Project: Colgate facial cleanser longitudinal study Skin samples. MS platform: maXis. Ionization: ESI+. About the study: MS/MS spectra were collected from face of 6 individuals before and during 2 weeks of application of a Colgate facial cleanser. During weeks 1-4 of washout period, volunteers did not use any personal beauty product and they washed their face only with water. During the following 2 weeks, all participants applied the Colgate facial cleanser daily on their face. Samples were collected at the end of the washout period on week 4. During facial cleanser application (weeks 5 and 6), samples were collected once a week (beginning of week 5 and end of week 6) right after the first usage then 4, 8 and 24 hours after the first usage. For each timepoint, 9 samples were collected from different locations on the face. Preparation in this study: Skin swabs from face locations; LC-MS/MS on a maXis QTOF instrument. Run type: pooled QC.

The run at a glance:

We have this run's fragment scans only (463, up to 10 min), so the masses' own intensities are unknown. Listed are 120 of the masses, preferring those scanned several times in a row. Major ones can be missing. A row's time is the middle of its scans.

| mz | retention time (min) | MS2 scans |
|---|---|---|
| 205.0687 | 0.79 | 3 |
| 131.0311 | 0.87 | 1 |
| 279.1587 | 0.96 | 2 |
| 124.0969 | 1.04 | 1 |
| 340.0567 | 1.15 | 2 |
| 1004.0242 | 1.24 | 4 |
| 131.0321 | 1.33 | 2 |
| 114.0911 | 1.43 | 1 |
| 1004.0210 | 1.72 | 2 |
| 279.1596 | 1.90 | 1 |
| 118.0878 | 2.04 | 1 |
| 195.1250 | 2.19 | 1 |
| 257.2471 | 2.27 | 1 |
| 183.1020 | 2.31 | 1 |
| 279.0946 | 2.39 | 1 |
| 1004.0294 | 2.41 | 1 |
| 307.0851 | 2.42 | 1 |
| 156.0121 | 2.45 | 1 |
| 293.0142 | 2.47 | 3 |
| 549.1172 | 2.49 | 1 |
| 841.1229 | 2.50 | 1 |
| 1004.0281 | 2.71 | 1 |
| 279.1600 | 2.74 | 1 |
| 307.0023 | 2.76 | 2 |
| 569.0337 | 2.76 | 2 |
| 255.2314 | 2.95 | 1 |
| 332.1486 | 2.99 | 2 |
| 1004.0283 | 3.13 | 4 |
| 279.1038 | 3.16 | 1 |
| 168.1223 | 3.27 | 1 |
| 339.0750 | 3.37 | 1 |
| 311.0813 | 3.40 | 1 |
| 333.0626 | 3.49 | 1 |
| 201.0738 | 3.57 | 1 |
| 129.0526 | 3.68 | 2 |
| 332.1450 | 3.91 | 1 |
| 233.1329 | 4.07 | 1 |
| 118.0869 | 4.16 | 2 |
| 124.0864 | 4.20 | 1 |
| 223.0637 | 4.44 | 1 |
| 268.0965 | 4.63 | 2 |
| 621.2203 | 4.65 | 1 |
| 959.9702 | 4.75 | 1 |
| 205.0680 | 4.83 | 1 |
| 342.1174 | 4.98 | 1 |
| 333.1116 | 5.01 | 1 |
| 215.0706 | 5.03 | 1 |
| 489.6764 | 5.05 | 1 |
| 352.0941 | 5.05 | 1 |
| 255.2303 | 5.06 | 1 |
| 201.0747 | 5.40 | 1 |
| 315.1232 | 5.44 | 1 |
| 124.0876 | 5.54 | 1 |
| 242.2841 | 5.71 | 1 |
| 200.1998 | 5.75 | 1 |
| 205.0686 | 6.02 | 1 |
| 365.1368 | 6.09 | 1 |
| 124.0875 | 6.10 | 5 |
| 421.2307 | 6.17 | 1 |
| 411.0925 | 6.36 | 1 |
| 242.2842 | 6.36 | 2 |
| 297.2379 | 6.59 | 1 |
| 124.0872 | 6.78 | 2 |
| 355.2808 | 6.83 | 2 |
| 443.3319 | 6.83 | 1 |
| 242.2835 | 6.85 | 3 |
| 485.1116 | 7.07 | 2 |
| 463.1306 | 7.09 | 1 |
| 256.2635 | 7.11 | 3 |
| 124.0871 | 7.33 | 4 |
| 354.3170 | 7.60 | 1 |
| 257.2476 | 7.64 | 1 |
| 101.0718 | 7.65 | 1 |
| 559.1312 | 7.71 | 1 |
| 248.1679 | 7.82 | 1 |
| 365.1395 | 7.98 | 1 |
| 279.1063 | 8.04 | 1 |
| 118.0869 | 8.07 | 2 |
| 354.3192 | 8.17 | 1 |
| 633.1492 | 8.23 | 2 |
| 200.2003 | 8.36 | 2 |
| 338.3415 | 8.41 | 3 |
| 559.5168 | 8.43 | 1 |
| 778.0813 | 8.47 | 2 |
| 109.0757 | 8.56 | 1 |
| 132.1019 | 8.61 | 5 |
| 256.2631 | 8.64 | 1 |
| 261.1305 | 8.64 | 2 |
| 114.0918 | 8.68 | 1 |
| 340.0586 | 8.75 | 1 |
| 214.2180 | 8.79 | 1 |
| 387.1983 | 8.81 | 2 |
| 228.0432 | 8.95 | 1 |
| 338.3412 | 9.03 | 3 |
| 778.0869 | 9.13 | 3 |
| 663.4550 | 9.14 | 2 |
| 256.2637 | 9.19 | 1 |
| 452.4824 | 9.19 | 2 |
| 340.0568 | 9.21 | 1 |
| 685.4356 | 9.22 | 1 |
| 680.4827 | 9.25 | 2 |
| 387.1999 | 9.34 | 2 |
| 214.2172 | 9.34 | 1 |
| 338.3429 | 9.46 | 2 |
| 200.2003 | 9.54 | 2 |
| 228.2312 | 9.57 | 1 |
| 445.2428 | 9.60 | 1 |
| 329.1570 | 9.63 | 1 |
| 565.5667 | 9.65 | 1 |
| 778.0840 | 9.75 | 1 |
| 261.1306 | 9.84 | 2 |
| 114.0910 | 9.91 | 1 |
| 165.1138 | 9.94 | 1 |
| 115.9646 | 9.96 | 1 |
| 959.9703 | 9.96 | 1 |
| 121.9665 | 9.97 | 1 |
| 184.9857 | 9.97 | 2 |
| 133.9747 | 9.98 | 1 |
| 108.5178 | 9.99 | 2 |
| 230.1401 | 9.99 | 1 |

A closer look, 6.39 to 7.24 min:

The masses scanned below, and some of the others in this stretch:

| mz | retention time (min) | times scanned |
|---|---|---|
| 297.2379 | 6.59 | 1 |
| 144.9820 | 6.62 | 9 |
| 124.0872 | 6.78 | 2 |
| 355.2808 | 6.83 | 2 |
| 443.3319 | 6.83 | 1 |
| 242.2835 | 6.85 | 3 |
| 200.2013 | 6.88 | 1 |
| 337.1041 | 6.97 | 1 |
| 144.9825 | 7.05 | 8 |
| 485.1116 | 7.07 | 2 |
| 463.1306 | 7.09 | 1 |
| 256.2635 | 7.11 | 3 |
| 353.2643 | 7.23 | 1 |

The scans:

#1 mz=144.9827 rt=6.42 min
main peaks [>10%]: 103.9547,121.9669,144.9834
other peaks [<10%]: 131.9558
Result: Ion formula probably C5H2N2NaS+. Some main peaks are unassigned, so the spectrum may be mixed.

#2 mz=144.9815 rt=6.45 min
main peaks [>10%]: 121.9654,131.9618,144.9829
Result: Ion formula probably C5H2N2NaS+. This scan alone may not settle the call.

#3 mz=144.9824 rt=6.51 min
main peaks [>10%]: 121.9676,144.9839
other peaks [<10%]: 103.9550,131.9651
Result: Likely inorganic or metal-containing ion.

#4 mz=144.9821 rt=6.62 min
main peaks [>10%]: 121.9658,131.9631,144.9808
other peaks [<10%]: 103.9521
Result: Likely inorganic or metal-containing ion.

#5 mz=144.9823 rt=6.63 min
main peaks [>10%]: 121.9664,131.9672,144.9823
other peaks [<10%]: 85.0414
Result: Ion formula C5H2N2NaS+; adduct and structure open. Some main peaks are unassigned, so the spectrum may be mixed.

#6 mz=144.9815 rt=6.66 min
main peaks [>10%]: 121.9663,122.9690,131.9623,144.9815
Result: Likely inorganic or metal-containing ion.

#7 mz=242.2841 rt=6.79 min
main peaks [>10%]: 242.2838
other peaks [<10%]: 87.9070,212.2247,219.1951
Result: Ion formula C16H36N+; adduct and structure open.

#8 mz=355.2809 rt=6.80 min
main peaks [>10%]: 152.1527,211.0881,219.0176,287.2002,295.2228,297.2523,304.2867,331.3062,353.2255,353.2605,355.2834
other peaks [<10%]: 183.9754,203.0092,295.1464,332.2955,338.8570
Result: Ion formula probably C21H39O4+. This scan alone may not settle the call.

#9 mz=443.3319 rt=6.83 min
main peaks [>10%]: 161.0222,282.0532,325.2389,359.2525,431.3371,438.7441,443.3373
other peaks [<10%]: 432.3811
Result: Ion formula C23H48NaO6+; adduct and structure open. Another ion of the same compound would help confirm this.

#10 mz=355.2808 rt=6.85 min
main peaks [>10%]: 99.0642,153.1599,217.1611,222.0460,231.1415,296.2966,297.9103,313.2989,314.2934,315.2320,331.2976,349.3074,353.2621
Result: Ion formula probably C21H39O4+. This scan alone may not settle the call.

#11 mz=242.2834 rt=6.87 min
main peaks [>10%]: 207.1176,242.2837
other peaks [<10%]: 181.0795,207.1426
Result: Ion formula C16H36N+; adduct and structure open.

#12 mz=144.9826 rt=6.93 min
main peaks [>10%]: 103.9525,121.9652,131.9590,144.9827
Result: Likely inorganic or metal-containing ion.

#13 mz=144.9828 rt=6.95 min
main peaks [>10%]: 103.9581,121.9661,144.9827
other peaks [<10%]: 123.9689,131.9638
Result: Ion formula probably C5H2N2NaS+. This scan alone may not settle the call. Some main peaks are unassigned, so the spectrum may be mixed.

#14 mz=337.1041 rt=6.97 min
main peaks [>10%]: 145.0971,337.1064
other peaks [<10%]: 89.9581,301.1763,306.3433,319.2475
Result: Ion formula probably C18H18NaO5+. Another ion of the same compound would help confirm this.

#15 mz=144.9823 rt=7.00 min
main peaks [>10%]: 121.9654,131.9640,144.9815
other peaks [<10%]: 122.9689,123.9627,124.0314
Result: Likely inorganic or metal-containing ion.

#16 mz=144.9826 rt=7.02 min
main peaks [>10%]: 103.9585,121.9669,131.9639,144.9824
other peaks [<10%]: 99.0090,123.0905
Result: Likely chromium adduct ion: CrC2H7NO3+.

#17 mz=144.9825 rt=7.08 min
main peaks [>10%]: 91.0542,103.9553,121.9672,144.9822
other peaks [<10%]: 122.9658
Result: Ion formula probably C5H2N2NaS+. This scan alone may not settle the call. Some main peaks are unassigned, so the spectrum may be mixed.

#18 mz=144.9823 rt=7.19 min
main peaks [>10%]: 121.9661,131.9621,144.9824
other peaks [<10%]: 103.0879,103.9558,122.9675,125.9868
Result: Likely inorganic or metal-containing ion.

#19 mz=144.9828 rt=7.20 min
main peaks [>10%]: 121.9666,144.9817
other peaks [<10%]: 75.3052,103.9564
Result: Ion formula probably C5H2N2NaS+. This scan alone may not settle the call.

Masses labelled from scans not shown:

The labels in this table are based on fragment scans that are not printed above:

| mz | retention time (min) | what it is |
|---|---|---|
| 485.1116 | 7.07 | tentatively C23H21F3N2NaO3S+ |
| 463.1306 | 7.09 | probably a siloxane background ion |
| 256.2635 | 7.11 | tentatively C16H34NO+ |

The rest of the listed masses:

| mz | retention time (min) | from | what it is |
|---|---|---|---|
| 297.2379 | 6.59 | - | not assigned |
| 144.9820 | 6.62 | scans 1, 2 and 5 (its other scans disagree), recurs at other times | tentatively C5H2N2NaS+ (the spectrum may be mixed) (perhaps background, or a peak's tail) |
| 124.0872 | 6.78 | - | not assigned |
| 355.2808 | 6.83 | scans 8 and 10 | tentatively C21H39O4+ |
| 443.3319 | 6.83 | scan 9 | probably C23H48NaO6+ |
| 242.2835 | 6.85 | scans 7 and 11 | probably C16H36N+ |
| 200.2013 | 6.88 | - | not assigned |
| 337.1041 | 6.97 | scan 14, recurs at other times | tentatively C18H18NaO5+ (perhaps background, or a peak's tail) |
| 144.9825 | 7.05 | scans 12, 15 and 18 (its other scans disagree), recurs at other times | probably an inorganic or metal-containing ion (perhaps background, or a peak's tail) |
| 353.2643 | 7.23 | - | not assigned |